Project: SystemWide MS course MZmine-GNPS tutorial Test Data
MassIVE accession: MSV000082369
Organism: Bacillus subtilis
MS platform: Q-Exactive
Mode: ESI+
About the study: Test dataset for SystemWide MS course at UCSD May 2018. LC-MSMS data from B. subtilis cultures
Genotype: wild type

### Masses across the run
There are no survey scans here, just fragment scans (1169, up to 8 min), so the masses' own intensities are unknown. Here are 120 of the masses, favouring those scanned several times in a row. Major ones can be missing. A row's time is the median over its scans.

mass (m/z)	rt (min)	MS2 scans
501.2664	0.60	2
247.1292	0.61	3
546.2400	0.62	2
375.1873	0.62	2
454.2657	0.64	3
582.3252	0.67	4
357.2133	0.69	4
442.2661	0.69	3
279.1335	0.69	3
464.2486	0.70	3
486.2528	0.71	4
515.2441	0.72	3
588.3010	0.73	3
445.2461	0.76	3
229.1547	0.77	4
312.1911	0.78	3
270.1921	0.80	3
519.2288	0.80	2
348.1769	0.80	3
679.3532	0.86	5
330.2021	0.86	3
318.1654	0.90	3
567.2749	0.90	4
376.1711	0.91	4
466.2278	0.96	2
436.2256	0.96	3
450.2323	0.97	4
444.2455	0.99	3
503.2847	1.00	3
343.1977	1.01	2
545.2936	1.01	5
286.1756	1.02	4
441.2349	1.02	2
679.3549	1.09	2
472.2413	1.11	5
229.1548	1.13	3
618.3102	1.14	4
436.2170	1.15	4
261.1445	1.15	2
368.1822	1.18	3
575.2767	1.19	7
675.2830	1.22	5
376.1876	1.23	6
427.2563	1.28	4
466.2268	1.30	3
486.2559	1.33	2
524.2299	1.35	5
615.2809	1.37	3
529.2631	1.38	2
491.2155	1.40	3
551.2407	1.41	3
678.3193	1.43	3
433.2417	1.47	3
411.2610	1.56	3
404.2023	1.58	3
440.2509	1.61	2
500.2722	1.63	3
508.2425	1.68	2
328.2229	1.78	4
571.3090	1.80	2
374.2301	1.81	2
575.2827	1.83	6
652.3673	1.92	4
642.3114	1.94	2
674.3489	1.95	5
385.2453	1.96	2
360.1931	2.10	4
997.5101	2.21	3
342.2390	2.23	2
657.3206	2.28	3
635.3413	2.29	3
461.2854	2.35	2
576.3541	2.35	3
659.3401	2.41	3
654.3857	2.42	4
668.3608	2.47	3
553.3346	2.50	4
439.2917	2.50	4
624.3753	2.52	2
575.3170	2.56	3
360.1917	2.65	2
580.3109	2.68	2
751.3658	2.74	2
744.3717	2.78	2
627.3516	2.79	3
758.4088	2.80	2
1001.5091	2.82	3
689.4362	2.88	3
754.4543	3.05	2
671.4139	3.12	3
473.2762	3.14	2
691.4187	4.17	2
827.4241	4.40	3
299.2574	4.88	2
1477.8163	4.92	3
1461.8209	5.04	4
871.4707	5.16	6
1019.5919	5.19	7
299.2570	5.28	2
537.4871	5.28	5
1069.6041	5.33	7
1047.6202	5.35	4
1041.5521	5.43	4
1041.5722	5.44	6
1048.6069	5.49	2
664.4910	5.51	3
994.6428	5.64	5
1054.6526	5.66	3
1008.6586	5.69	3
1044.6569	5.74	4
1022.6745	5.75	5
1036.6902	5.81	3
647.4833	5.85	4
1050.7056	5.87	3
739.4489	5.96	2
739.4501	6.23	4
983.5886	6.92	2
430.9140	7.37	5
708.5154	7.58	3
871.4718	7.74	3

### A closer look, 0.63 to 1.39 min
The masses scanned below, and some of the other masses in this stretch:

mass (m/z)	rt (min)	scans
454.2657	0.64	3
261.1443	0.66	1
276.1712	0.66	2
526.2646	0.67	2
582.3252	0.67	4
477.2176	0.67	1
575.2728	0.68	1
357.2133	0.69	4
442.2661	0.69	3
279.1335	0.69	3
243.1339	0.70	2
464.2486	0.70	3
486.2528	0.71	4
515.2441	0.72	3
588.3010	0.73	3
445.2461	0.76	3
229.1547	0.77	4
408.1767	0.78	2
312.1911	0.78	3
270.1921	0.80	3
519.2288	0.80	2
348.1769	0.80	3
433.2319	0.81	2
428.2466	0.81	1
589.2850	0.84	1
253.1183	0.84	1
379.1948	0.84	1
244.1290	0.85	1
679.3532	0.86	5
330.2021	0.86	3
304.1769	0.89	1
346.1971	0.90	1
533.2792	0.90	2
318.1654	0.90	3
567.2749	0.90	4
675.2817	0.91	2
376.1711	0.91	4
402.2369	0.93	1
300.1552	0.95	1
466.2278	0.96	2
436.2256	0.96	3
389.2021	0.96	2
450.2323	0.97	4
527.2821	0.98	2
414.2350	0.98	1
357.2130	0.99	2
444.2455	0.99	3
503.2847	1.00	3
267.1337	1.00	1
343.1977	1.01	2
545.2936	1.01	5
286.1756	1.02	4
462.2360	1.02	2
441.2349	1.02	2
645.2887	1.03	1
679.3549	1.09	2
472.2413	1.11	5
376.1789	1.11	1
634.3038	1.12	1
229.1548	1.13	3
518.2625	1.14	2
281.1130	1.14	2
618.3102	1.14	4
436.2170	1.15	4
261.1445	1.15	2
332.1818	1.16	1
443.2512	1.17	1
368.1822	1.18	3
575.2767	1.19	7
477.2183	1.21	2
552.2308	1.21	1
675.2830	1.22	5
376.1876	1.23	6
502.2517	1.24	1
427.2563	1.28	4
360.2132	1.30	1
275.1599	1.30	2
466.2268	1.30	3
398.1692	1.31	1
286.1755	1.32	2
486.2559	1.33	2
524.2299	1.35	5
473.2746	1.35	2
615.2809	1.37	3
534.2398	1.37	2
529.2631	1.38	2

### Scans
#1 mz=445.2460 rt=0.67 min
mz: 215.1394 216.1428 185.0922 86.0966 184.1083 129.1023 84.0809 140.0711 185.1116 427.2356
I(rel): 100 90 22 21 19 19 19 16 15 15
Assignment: Mass differences fit H2O to 427.2356. Low-mass fragments fit 140.0711 C7H10NO2+, 129.1023 C6H13N2O+, 86.0966 C5H12N+, 84.0809 C5H10N+. Commonly read as 86.0966 (leucine or isoleucine immonium), 84.0809 (lysine or pipecolate immonium), though other structures fit.

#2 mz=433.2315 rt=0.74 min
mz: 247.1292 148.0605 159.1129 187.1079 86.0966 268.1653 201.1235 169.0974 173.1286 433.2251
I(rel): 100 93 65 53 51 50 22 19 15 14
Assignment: Low-mass fragments fit 173.1286 C8H17N2O2+, 169.0974 C8H13N2O2+, 159.1129 C7H15N2O2+, 148.0605 C5H10NO4+, 86.0966 C5H12N+. Commonly read as 86.0966 (leucine or isoleucine immonium), though other structures fit.

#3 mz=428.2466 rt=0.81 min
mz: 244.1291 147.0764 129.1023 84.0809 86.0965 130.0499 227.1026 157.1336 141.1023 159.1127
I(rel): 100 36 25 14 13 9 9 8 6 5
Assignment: Low-mass fragments fit 157.1336 C8H17N2O+, 147.0764 C5H11N2O3+, 141.1023 C7H13N2O+, 130.0499 C5H8NO3+, 129.1023 C6H13N2O+, 86.0965 C5H12N+, 84.0809 C5H10N+.

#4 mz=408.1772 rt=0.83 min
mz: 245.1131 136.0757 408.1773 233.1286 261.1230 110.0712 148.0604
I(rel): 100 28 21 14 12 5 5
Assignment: Likely Tyr-Pro-Glu, NC(Cc1ccc(O)cc1)C(=O)N1CCCC1C(=O)NC(CCC(=O)O)C(=O)O or a close isomer (C19H25N3O7, [M+H]+). Estimated probability 0.77. Likely class: Polypeptides.
Fragment ions:
- 408.1773: precursor
- 261.1230: C14H17N2O3+ loss of C5H9NO4
- 245.1131: C10H17N2O5+ loss of C9H9NO2
- 233.1286: C13H17N2O2+ loss of C6H9NO5
- 148.0604: C5H10NO4+
- 136.0757: C8H10NO+
- 110.0712: C5H8N3+

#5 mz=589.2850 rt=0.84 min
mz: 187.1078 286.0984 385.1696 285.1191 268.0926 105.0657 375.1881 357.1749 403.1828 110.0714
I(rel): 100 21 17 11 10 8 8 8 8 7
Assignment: Ion C24H41N6O11+, likely [M+H]+ of C24H40N6O11; structure open. A better scan would help confirm this. Estimated probability 0.72.
Fragment ions:
- 403.1828: C16H27N4O8+ loss of C8H14N2O3
- 385.1696: C15H29O11+
- 375.1881: C15H27N4O7+
- 357.1749: C14H29O10+
- 286.0984: C18H12N3O+
- 268.0926: C11H14N3O5+
- 187.1078: C8H15N2O3+
- 110.0714: C5H8N3+
- 105.0657: C3H9N2O2+

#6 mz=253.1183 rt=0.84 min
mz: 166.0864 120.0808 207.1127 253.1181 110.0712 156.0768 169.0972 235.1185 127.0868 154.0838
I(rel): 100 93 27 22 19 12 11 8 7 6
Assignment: [M+H]+ of C12H16N2O4; a weak lead is Ser-phe, NC(CO)C(=O)NC(Cc1ccccc1)C(=O)O or something close to it. Estimated probability 0.64. Likely class: Carboxylic acids and derivatives.
Fragment ions:
- 253.1181: precursor
- 207.1127: C11H15N2O2+ loss of CH2O2
- 169.0972: C8H13N2O2+ loss of C4H4O2
- 166.0864: C9H12NO2+ loss of C3H5NO2
- 127.0868: C6H11N2O+ loss of C6H6O3
- 120.0808: C8H10N+ loss of C4H7NO4

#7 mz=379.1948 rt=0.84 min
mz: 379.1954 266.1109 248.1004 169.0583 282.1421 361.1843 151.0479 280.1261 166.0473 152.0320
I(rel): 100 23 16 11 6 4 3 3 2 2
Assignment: Ion C16H28N4NaO5+, likely [M+Na]+ of C16H28N4O5; structure open. Estimated probability 0.84.
Fragment ions:
- 379.1954: precursor
- 361.1843: C16H26N4NaO4+ loss of H2O
- 282.1421: C11H21N3NaO4+ loss of C5H7NO
- 280.1261: C11H19N3NaO4+ loss of C5H9NO
- 266.1109: C10H17N3NaO4+ loss of C6H11NO
- 248.1004: C10H15N3NaO3+ loss of C6H13NO2
- 169.0583: C5H10N2NaO3+
- 166.0473: C6H9NNaO3+
- 152.0320: C5H7NNaO3+
- 151.0479: C5H8N2NaO2+

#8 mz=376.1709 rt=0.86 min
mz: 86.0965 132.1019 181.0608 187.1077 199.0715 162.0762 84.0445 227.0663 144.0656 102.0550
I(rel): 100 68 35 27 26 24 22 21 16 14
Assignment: [M+H]+ of C15H25N3O8; a weak lead is Glu-Asp-Ile, CCC(C)C(NC(=O)C(CC(=O)O)NC(=O)C(N)CCC(=O)O)C(=O)O or something close to it. Estimated probability 0.52. Likely class: Polypeptides.
Fragment ions:
- 227.0663: C9H11N2O5+ loss of C6H15NO3
- 199.0715: C8H11N2O4+ loss of C7H15NO4
- 187.1077: C8H15N2O3+ loss of C7H11NO5
- 181.0608: C8H9N2O3+ loss of C7H17NO5
- 162.0762: C6H12NO4+
- 144.0656: C6H10NO3+
- 132.1019: C6H14NO2+
- 102.0550: C4H8NO2+
- 86.0965: C5H12N+
- 84.0445: C4H6NO+
Possible structures for C15H25N3O8 [M+H]+ (probability):
- Glu-Asp-Ile, CCC(C)C(NC(=O)C(CC(=O)O)NC(=O)C(N)CCC(=O)O)C(=O)O, p=0.28
- Glu-Asp-Leu, CC(C)CC(NC(=O)C(CC(=O)O)NC(=O)C(N)CCC(=O)O)C(=O)O, p=0.05
- none of these, p=0.67

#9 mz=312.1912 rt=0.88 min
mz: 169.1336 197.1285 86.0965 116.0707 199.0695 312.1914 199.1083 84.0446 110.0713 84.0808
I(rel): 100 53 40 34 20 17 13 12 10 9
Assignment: Ion C15H26N3O4+, likely [M+H]+ of C15H25N3O4; structure open. Estimated probability 0.81.
Fragment ions:
- 312.1914: precursor
- 199.1083: C9H15N2O3+ loss of C6H11NO
- 197.1285: C10H17N2O2+ loss of C5H9NO2
- 169.1336: C9H17N2O+ loss of C6H9NO3
- 116.0707: C5H10NO2+ loss of C10H16N2O2
- 110.0713: C5H8N3+
- 86.0965: C5H12N+
- 84.0808: C5H10N+
- 84.0446: C4H6NO+

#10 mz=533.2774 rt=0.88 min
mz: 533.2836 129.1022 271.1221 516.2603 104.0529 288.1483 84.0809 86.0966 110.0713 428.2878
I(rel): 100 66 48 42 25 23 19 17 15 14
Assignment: Low-mass fragments fit 129.1022 C6H13N2O+, 110.0713 C5H8N3+, 86.0966 C5H12N+, 84.0809 C5H10N+. Commonly read as 110.0713 (histidine immonium), 86.0966 (leucine or isoleucine immonium), 84.0809 (lysine or pipecolate immonium), though other structures fit.

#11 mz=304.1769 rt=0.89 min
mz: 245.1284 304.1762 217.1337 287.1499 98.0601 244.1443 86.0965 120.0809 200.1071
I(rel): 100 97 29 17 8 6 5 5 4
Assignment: Likely N=C(N)NCCCC1NC(=O)C(Cc2ccccc2)NC1=O or a close isomer (C15H21N5O2, [M+H]+). Estimated probability 0.74. Likely class: Carboxylic acids and derivatives.
Fragment ions:
- 304.1762: precursor
- 287.1499: C15H19N4O2+ loss of NH3
- 245.1284: C14H17N2O2+ loss of CH5N3
- 244.1443: C14H18N3O+ loss of CH4N2O
- 217.1337: C13H17N2O+ loss of C2H5N3O
- 200.1071: C13H14NO+ loss of C2H8N4O
- 120.0809: C8H10N+ loss of C7H12N4O2
- 98.0601: C5H8NO+
- 86.0965: C5H12N+

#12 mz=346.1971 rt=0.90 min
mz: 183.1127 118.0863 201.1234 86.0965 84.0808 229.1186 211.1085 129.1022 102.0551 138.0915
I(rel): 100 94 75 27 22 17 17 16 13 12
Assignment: [M+H]+ of C15H27N3O6; a weak lead is Glu-Val-Val, CC(C)C(NC(=O)C(NC(=O)C(N)CCC(=O)O)C(C)C)C(=O)O or something close to it. Estimated probability 0.58. Likely class: Polypeptides.
Fragment ions:
- 229.1186: C10H17N2O4+ loss of C5H11NO2
- 211.1085: C10H15N2O3+ loss of C5H13NO3
- 201.1234: C9H17N2O3+ loss of C6H11NO3
- 183.1127: C9H15N2O2+ loss of C6H13NO4
- 138.0915: C8H12NO+
- 129.1022: C6H13N2O+
- 118.0863: C5H12NO2+
- 102.0551: C4H8NO2+
- 86.0965: C5H12N+
- 84.0808: C5H10N+

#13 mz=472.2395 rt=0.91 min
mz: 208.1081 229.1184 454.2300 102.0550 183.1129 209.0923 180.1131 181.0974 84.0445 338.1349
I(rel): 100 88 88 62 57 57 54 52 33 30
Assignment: Ion C20H34N5O8+, likely [M+H]+ of C20H33N5O8; structure open. Estimated probability 0.72.
Fragment ions:
- 454.2300: C20H32N5O7+ loss of H2O
- 338.1349: C15H20N3O6+ loss of C5H14N2O2
- 229.1184: C10H17N2O4+
- 209.0923: C10H13N2O3+
- 208.1081: C10H14N3O2+
- 183.1129: C9H15N2O2+
- 181.0974: C9H13N2O2+
- 180.1131: C9H14N3O+
- 102.0550: C4H8NO2+
- 84.0445: C4H6NO+
Possible structures for C20H33N5O8 [M+H]+ (probability):
- CC(C)C(NC(=O)C(CCC(=O)O)NC(=O)C1CCCN1C(=O)C(N)CCC(N)=O)C(=O)O (in silico), p=0.13
- CC(C)C(NC(=O)C(CCC(=O)O)NC(=O)C(CCC(N)=O)NC(=O)C1CCCN1)C(=O)O (in silico), p=0.03
- none of these, p=0.84

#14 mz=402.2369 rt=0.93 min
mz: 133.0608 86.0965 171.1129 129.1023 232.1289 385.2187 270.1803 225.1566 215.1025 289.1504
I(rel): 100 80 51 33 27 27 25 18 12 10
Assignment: Low-mass fragments fit 171.1129 C8H15N2O2+, 129.1023 C6H13N2O+, 86.0965 C5H12N+. Commonly read as 86.0965 (leucine or isoleucine immonium), though other structures fit.

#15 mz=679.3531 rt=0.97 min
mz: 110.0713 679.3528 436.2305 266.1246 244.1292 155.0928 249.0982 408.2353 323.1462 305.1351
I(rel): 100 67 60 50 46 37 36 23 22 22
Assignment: Ion C29H47N10O9+, likely [M+H]+ of C29H46N10O9; structure open. Estimated probability 1.00. Likely class: Polypeptides.
Fragment ions:
- 679.3528: precursor
- 323.1462: C13H19N6O4+
- 266.1246: C11H16N5O3+
- 249.0982: C11H13N4O3+
- 244.1292: C10H18N3O4+
- 155.0928: C6H11N4O+
- 110.0713: C5H8N3+
Possible structures for C29H46N10O9 [M+H]+ (probability):
- CC(C)CC(NC(=O)CNC(=O)C(CCC(N)=O)NC(=O)C(N)Cc1cnc[nH]1)C(=O)N1CCCC1C(=O)NC(CCC(N)=O)C(=O)O, p=0.42
- CCC(C)C(NC(=O)CNC(=O)C(CCC(N)=O)NC(=O)C(N)Cc1cnc[nH]1)C(=O)N1CCCC1C(=O)NC(CCC(N)=O)C(=O)O (in silico), p=0.05
- none of these, p=0.53

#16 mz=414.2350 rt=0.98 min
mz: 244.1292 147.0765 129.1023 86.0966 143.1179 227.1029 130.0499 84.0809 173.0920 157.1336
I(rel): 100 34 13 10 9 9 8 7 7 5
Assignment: Ion C18H32N5O6+, likely [M+H]+ of C18H31N5O6; structure open. Estimated probability 0.95. Likely class: Polypeptides.
Fragment ions:
- 244.1292: C10H18N3O4+ loss of C8H14N2O2
- 227.1029: C10H15N2O4+ loss of C8H17N3O2
- 173.0920: C7H13N2O3+
- 157.1336: C8H17N2O+
- 147.0765: C5H11N2O3+
- 143.1179: C7H15N2O+
- 130.0499: C5H8NO3+
- 129.1023: C6H13N2O+
- 86.0966: C5H12N+
- 84.0809: C5H10N+
Possible structures for C18H31N5O6 [M+H]+ (probability):
- CC(C)CC(NC(=O)CN)C(=O)N1CCCC1C(=O)NC(CCC(N)=O)C(=O)O (in silico), p=0.06
- CCC(C)C(NC(=O)CN)C(=O)N1CCCC1C(=O)NC(CCC(N)=O)C(=O)O (in silico), p=0.05
- none of these, p=0.89

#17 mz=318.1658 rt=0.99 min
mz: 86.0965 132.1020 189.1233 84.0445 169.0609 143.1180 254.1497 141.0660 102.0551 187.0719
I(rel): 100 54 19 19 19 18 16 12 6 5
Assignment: Ion C13H24N3O6+, likely [M+H]+ of C13H23N3O6; structure open. Estimated probability 1.00. Likely class: Carboxylic acids and derivatives.
Fragment ions:
- 254.1497: C12H20N3O3+ loss of CH2O2 + H2O
- 189.1233: C8H17N2O3+ loss of C5H7NO3
- 187.0719: C7H11N2O4+ loss of C6H13NO2
- 169.0609: C7H9N2O3+ loss of C6H15NO3
- 143.1180: C7H15N2O+ loss of C6H9NO5
- 141.0660: C6H9N2O2+ loss of C7H15NO4
- 132.1020: C6H14NO2+ loss of C7H10N2O4
- 102.0551: C4H8NO2+
- 86.0965: C5H12N+
- 84.0445: C4H6NO+
Possible structures for C13H23N3O6 [M+H]+ (probability):
- Glu-Gly-Leu, CC(C)CC(NC(=O)CNC(=O)C(N)CCC(=O)O)C(=O)O, p=0.16
- Glu-Gly-Ile, CCC(C)C(NC(=O)CNC(=O)C(N)CCC(=O)O)C(=O)O, p=0.08
- none of these, p=0.76

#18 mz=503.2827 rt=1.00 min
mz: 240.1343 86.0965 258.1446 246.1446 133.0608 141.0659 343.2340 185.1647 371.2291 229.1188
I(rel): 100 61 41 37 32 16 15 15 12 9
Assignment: Ion C21H39N6O8+, likely [M+H]+ of C21H38N6O8; structure open. Estimated probability 0.83.
Fragment ions:
- 371.2291: C17H31N4O5+ loss of C4H8N2O3
- 343.2340: C16H31N4O4+ loss of C5H8N2O4
- 258.1446: C11H20N3O4+
- 246.1446: C10H20N3O4+
- 240.1343: C11H18N3O3+
- 185.1647: C10H21N2O+
- 141.0659: C6H9N2O2+
- 133.0608: C4H9N2O3+
- 86.0965: C5H12N+

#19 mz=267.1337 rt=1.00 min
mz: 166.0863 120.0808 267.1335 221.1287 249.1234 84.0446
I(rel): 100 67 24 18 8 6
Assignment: The ion is C13H19N2O4+. Estimated probability 1.00. Likely class: Carboxylic acids and derivatives.
Fragment ions:
- 267.1335: precursor
- 249.1234: C13H17N2O3+ loss of H2O
- 221.1287: C12H17N2O2+ loss of CH2O2
- 166.0863: C9H12NO2+ loss of C4H7NO2
- 120.0808: C8H10N+ loss of C5H9NO4
- 84.0446: C4H6NO+ loss of C9H13NO3

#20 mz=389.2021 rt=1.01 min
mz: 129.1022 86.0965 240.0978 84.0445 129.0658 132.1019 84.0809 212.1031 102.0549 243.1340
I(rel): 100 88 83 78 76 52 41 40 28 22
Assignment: Tentative formulas, best first: C16H29N4O7+ 0.86. If right, neutral C16H28N4O7, [M+H]+. Assuming C16H29N4O7+: assigned ions: 243.1340 C11H19N2O4+, 240.0978 C10H14N3O4+, 212.1031 C9H14N3O3+, 132.1019 C6H14NO2+, 129.1022 C6H13N2O+, 129.0658 C5H9N2O2+, 102.0549 C4H8NO2+, 86.0965 C5H12N+, 84.0809 C5H10N+, 84.0445 C4H6NO+.

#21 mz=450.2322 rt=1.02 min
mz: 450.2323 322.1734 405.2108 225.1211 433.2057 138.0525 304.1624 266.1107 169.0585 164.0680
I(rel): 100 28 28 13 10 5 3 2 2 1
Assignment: Ion C19H33N5NaO6+, likely [M+Na]+ of C19H33N5O6; structure open. Estimated probability 0.99. Likely class: Polypeptides.
Fragment ions:
- 450.2323: precursor
- 433.2057: C19H30N4NaO6+ loss of NH3
- 405.2108: C18H30N4NaO5+ loss of CH3NO
- 322.1734: C14H25N3NaO4+ loss of C5H8N2O2
- 266.1107: C10H17N3NaO4+ loss of C9H16N2O2
- 225.1211: C9H18N2NaO3+
- 169.0585: C5H10N2NaO3+
- 164.0680: C7H11NNaO2+
- 138.0525: C5H9NNaO2+
Possible structures for C19H33N5O6 [M+Na]+ (probability):
- CC(C)CC(NC(=O)C(C)N)C(=O)N1CCCC1C(=O)NC(CCC(N)=O)C(=O)O (in silico), p=0.14
- CCC(C)C(NC(=O)C(C)N)C(=O)N1CCCC1C(=O)NC(CCC(N)=O)C(=O)O (in silico), p=0.05
- none of these, p=0.81

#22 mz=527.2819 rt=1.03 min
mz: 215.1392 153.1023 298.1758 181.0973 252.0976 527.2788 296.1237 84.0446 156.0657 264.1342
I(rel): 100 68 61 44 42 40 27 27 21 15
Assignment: Best ion formula, uncertain: C23H39N6O8+. Estimated probability 0.56.
Fragment ions:
- 527.2788: precursor
- 298.1758: C14H24N3O4+
- 296.1237: C13H18N3O5+
- 264.1342: C13H18N3O3+
- 252.0976: C11H14N3O4+
- 215.1392: C10H19N2O3+
- 181.0973: C9H13N2O2+
- 156.0657: C7H10NO3+
- 153.1023: C8H13N2O+
- 84.0446: C4H6NO+

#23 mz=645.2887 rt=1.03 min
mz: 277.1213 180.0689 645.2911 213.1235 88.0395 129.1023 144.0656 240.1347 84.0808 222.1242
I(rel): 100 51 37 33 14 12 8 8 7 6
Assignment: Low-mass fragments fit 144.0656 C6H10NO3+, 129.1023 C6H13N2O+, 88.0395 C3H6NO2+, 84.0808 C5H10N+.

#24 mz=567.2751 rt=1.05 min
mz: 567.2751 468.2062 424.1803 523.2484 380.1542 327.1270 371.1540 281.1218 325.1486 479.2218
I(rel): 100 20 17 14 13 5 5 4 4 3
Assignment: Ion C23H40N6NaO9+, likely [M+Na]+ of C23H40N6O9; structure open. Estimated probability 0.83.
Fragment ions:
- 567.2751: precursor
- 523.2484: C21H36N6NaO8+ loss of C2H4O
- 479.2218: C19H32N6NaO7+ loss of C4H8O2
- 468.2062: C18H31N5NaO8+ loss of C5H9NO
- 424.1803: C16H27N5NaO7+ loss of C7H13NO2
- 380.1542: C14H23N5NaO6+ loss of C9H17NO3
- 371.1540: C13H24N4NaO7+ loss of C10H16N2O2
- 281.1218: C10H18N4NaO4+
Possible structures for C23H40N6O9 [M+Na]+ (probability):
- CC(C)C(NC(=O)C1CCCN1C(=O)C(NC(=O)C(CCC(N)=O)NC(=O)C(N)C(C)O)C(C)O)C(=O)O (in silico), p=0.18
- none of these, p=0.82

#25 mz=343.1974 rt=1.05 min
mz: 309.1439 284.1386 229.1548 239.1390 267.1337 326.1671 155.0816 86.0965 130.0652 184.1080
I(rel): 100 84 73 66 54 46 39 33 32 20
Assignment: Low-mass fragments fit 155.0816 C7H11N2O2+, 130.0652 C9H8N+, 86.0965 C5H12N+. Commonly read as 130.0652 (indole methylene), 86.0965 (leucine or isoleucine immonium), though other structures fit.

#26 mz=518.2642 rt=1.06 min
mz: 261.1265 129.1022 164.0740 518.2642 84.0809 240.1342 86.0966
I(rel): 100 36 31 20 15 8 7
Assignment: Low-mass fragments fit 129.1022 C6H13N2O+, 86.0966 C5H12N+, 84.0809 C5H10N+.

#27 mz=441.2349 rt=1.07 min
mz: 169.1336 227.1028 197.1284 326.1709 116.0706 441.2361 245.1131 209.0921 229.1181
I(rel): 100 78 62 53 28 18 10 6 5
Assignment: Ion C20H33N4O7+, likely [M+H]+ of C20H32N4O7; structure open. Estimated probability 1.00. Likely class: Polypeptides.
Fragment ions:
- 441.2361: precursor
- 326.1709: C15H24N3O5+ loss of C5H9NO2
- 245.1131: C10H17N2O5+ loss of C10H16N2O2
- 229.1181: C10H17N2O4+
- 227.1028: C10H15N2O4+
- 209.0921: C10H13N2O3+
- 197.1284: C10H17N2O2+
- 169.1336: C9H17N2O+
- 116.0706: C5H10NO2+
Possible structures for C20H32N4O7 [M+H]+ (probability):
- CC(C)C(NC(=O)C1CCCN1)C(=O)NC(CCC(=O)O)C(=O)N1CCCC1C(=O)O (in silico), p=0.22
- none of these, p=0.78

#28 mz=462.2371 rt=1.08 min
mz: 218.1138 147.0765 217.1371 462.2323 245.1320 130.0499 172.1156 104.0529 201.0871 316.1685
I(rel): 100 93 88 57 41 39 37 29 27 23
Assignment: Low-mass fragments fit 147.0765 C5H11N2O3+, 130.0499 C5H8NO3+.

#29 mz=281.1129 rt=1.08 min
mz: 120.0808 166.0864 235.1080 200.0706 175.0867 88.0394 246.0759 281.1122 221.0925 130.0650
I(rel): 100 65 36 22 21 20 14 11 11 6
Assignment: C13H16N2O5, seen as [M+H]+. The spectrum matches Asp-Phe, NC(CC(=O)O)C(=O)NC(Cc1ccccc1)C(=O)O (MSI level 2). Belongs to Carboxylic acids and derivatives.
Fragment ions:
- 281.1122: precursor
- 246.0759: C13H12NO4+ loss of H2O + NH3
- 235.1080: C12H15N2O3+ loss of CH2O2
- 221.0925: C11H13N2O3+ (*C(N)C(=O)NC(Cc1ccccc1)C(=O)O)
- 200.0706: C12H10NO2+
- 175.0867: C10H11N2O+ loss of C3H6O4
- 166.0864: C9H12NO2+ (*NC(Cc1ccccc1)C(=O)O)
- 130.0650: C9H8N+ loss of C4H9NO5
- 120.0808: C8H10N+ phenylalanine immonium
- 88.0394: C3H6NO2+ loss of C10H11NO3

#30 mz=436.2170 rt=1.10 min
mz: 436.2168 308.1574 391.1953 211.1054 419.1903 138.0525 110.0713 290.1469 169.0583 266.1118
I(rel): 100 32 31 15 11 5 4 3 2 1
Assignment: Ion C18H31N5NaO6+, likely [M+Na]+ of C18H31N5O6; structure open. Estimated probability 1.00. Likely class: Polypeptides.
Fragment ions:
- 436.2168: precursor
- 419.1903: C18H28N4NaO6+ loss of NH3
- 391.1953: C17H28N4NaO5+ loss of CH3NO
- 266.1118: C10H17N3NaO4+ loss of C8H14N2O2
- 211.1054: C8H16N2NaO3+
- 169.0583: C5H10N2NaO3+
- 138.0525: C5H9NNaO2+
- 110.0713: C5H8N3+
Possible structures for C18H31N5O6 [M+Na]+ (probability):
- CC(C)CC(N)C(=O)NCC(=O)N1CCCC1C(=O)NC(CCC(N)=O)C(=O)O (in silico), p=0.07
- CCC(C)C(N)C(=O)NCC(=O)N1CCCC1C(=O)NC(CCC(N)=O)C(=O)O (in silico), p=0.03
- none of these, p=0.90

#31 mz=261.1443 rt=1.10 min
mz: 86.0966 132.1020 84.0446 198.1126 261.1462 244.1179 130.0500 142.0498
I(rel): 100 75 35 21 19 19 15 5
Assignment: The ion is C11H21N2O5+. Estimated probability 1.00. Likely class: Carboxylic acids and derivatives. Possibly formed in the source.
Fragment ions:
- 261.1462: precursor
- 244.1179: C11H18NO5+ loss of NH3
- 198.1126: C10H16NO3+ loss of CH5NO2
- 142.0498: C6H8NO3+ loss of C5H13NO2
- 132.1020: C6H14NO2+ loss of C5H7NO3
- 130.0500: C5H8NO3+ loss of C6H13NO2
- 86.0966: C5H12N+ loss of C6H9NO5
- 84.0446: C4H6NO+ loss of C7H15NO4

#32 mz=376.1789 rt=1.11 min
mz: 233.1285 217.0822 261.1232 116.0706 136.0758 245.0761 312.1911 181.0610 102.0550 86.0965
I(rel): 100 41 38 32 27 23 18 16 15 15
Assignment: Low-mass fragments fit 136.0758 C8H10NO+, 116.0706 C5H10NO2+, 102.0550 C4H8NO2+, 86.0965 C5H12N+. Commonly read as 136.0758 (tyrosine immonium), 86.0965 (leucine or isoleucine immonium), though other structures fit.

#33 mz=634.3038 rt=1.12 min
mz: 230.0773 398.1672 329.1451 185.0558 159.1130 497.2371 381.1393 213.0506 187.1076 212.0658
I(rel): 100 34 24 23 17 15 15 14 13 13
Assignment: Low-mass fragments fit 159.1130 C7H15N2O2+.

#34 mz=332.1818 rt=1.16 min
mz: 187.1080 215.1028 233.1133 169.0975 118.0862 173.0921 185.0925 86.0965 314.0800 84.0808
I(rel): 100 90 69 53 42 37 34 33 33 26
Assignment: Ion C14H26N3O6+, likely [M+H]+ of C14H25N3O6; structure open. Estimated probability 0.95.
Fragment ions:
- 233.1133: C9H17N2O5+ loss of C5H9NO
- 215.1028: C9H15N2O4+ loss of C5H11NO2
- 187.1080: C8H15N2O3+ loss of C6H11NO3
- 185.0925: C8H13N2O3+ loss of C6H13NO3
- 173.0921: C7H13N2O3+ loss of C7H13NO3
- 169.0975: C8H13N2O2+ loss of C6H13NO4
- 118.0862: C5H12NO2+
- 86.0965: C5H12N+
- 84.0808: C5H10N+

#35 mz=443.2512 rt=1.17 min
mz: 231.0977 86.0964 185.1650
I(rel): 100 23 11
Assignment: Ion C20H35N4O7+, likely [M+H]+ of C20H34N4O7; structure open. Estimated probability 0.98.
Fragment ions:
- 231.0977: C9H15N2O5+
- 185.1650: C10H21N2O+
- 86.0964: C5H12N+
Possible structures for C20H34N4O7 [M+H]+ (probability):
- CCC(C)C(N)C(=O)NC(C(=O)N1CCCC1C(=O)NC(CC(=O)O)C(=O)O)C(C)C (in silico), p=0.07
- CC(C)CC(N)C(=O)NC(C(=O)N1CCCC1C(=O)NC(CC(=O)O)C(=O)O)C(C)C (in silico), p=0.06
- none of these, p=0.87

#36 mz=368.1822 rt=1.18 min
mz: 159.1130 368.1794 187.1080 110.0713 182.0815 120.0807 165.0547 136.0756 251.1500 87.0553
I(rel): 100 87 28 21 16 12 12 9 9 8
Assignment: Low-mass fragments fit 159.1130 C7H15N2O2+, 136.0756 C8H10NO+, 120.0807 C8H10N+, 110.0713 C5H8N3+, 87.0553 C3H7N2O+. Commonly read as 110.0713 (histidine immonium), though other structures fit.

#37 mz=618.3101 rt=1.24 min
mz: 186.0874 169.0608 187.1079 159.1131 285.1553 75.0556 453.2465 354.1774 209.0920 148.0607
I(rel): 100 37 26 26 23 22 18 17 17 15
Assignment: Low-mass fragments fit 169.0608 C7H9N2O3+, 159.1131 C7H15N2O2+, 148.0607 C5H10NO4+, 75.0556 C2H7N2O+.

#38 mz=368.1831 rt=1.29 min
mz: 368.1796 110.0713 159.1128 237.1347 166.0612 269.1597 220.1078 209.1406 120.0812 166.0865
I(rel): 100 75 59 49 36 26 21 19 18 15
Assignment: Low-mass fragments fit 166.0865 C9H12NO2+, 159.1128 C7H15N2O2+, 120.0812 C8H10N+, 110.0713 C5H8N3+. Commonly read as 120.0812 (phenylalanine immonium), 110.0713 (histidine immonium), though other structures fit. Tentative formulas, best first: C18H22N7O2+ 0.09.

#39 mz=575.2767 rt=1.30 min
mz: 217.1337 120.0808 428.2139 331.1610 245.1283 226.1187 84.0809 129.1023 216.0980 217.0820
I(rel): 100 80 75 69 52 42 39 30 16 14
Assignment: Low-mass fragments fit 129.1023 C6H13N2O+, 120.0808 C8H10N+, 84.0809 C5H10N+. Commonly read as 120.0808 (phenylalanine immonium), 84.0809 (lysine or pipecolate immonium), though other structures fit. Tentative formulas, best first: C21H43N4O14+ 0.10.

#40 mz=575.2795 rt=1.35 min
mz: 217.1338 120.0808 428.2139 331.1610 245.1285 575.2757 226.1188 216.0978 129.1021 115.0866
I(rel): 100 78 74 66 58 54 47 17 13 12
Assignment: Low-mass fragments fit 129.1021 C6H13N2O+, 120.0808 C8H10N+, 115.0866 C5H11N2O+. Commonly read as 120.0808 (phenylalanine immonium), though other structures fit. Tentative formulas, best first: C25H40N6NaO8+ 0.11.

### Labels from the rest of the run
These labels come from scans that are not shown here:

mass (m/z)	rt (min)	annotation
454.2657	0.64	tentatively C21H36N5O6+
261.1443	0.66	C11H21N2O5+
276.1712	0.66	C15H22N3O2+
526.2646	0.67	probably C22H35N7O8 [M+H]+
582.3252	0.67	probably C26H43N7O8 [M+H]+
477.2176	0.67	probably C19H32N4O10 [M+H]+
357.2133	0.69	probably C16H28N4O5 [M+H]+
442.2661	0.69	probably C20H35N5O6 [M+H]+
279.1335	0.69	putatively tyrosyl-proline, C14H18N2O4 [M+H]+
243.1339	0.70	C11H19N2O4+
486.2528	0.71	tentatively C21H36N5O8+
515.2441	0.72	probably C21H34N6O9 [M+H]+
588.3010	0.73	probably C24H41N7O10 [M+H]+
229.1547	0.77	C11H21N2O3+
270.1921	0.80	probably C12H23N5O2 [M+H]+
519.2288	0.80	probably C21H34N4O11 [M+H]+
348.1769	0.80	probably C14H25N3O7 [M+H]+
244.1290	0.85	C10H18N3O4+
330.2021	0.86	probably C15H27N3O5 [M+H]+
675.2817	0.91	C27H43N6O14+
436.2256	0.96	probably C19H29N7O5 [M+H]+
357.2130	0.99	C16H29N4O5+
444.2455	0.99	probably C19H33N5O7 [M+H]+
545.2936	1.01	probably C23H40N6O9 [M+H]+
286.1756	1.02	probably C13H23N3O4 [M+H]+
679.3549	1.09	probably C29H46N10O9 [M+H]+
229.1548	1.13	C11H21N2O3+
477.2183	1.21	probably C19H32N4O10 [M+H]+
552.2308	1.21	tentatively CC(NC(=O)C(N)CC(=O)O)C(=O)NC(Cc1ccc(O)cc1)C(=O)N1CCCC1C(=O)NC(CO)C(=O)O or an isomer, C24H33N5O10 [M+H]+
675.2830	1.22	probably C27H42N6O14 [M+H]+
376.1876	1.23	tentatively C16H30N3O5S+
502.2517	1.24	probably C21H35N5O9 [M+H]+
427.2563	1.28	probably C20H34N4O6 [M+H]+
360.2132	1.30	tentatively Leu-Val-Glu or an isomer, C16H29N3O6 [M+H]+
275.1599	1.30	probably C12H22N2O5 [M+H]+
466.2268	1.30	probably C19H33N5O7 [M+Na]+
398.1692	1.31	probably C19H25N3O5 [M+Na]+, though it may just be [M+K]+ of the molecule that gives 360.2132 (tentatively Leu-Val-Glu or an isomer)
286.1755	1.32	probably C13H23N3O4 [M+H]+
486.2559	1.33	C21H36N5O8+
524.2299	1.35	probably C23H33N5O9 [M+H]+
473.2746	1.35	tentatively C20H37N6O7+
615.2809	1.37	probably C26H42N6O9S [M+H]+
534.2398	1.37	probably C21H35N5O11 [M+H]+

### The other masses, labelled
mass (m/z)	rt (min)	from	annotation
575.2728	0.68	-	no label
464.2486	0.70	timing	probably [M+Na]+ of the molecule that gives 442.2661 (C20H35N5O6)
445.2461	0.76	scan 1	no label
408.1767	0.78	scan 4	likely Tyr-Pro-Glu or an isomer, C19H25N3O7 [M+H]+
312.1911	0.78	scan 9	probably C15H25N3O4 [M+H]+
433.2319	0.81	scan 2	no label
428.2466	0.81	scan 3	no label
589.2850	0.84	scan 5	probably C24H40N6O11 [M+H]+
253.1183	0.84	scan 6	tentatively Ser-phe or an isomer, C12H16N2O4 [M+H]+
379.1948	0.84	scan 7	probably C16H28N4O5 [M+Na]+
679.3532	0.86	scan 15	probably C29H46N10O9 [M+H]+
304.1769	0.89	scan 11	likely N=C(N)NCCCC1NC(=O)C(Cc2ccccc2)NC1=O or an isomer, C15H21N5O2 [M+H]+
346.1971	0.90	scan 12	tentatively Glu-Val-Val or an isomer, C15H27N3O6 [M+H]+
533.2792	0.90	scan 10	no label
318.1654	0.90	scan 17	probably C13H23N3O6 [M+H]+
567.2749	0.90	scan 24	probably C23H40N6O9 [M+Na]+
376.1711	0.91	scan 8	tentatively Glu-Asp-Ile or an isomer, C15H25N3O8 [M+H]+
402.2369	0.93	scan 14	no label
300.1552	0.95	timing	probably [M+H-H2O]+ of the molecule that gives 318.1654 (C13H23N3O6)
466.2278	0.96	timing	probably [M+Na]+ of the molecule that gives 444.2455 (C19H33N5O7)
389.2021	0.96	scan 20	no label
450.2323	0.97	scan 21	probably C19H33N5O6 [M+Na]+
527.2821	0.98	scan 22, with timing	probably [M+H-H2O]+ of the molecule that gives 545.2936 (C23H40N6O9)
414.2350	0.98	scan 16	probably C18H31N5O6 [M+H]+
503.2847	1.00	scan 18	probably C21H38N6O8 [M+H]+
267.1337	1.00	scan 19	C13H19N2O4+
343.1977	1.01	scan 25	no label
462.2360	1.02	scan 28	no label
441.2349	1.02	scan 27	probably C20H32N4O7 [M+H]+
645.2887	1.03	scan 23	no label
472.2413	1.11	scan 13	probably C20H33N5O8 [M+H]+
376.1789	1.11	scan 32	no label
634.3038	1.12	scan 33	no label
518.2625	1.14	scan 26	no label
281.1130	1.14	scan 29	putatively Asp-Phe, C13H16N2O5 [M+H]+
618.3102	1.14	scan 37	no label
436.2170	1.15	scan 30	probably C18H31N5O6 [M+Na]+
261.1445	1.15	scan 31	C11H21N2O5+
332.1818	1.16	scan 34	probably C14H25N3O6 [M+H]+
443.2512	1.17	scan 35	probably C20H34N4O7 [M+H]+
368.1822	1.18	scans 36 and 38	no label
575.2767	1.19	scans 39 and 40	no label
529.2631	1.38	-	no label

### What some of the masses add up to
- At 0.69 min, 2 masses probably come from one molecule, C20H35N5O6: 442.2661 [M+H]+ and 464.2486 [M+Na]+.
- At 0.90 min, 2 masses probably come from one molecule, C13H23N3O6: 318.1654 [M+H]+ and 300.1552 [M+H-H2O]+.
- At 0.99 min, 2 masses probably come from one molecule, C19H33N5O7: 444.2455 [M+H]+ and 466.2278 [M+Na]+.
- At 1.01 min, 2 masses probably come from one molecule, C23H40N6O9: 545.2936 [M+H]+ and 527.2821 [M+H-H2O]+.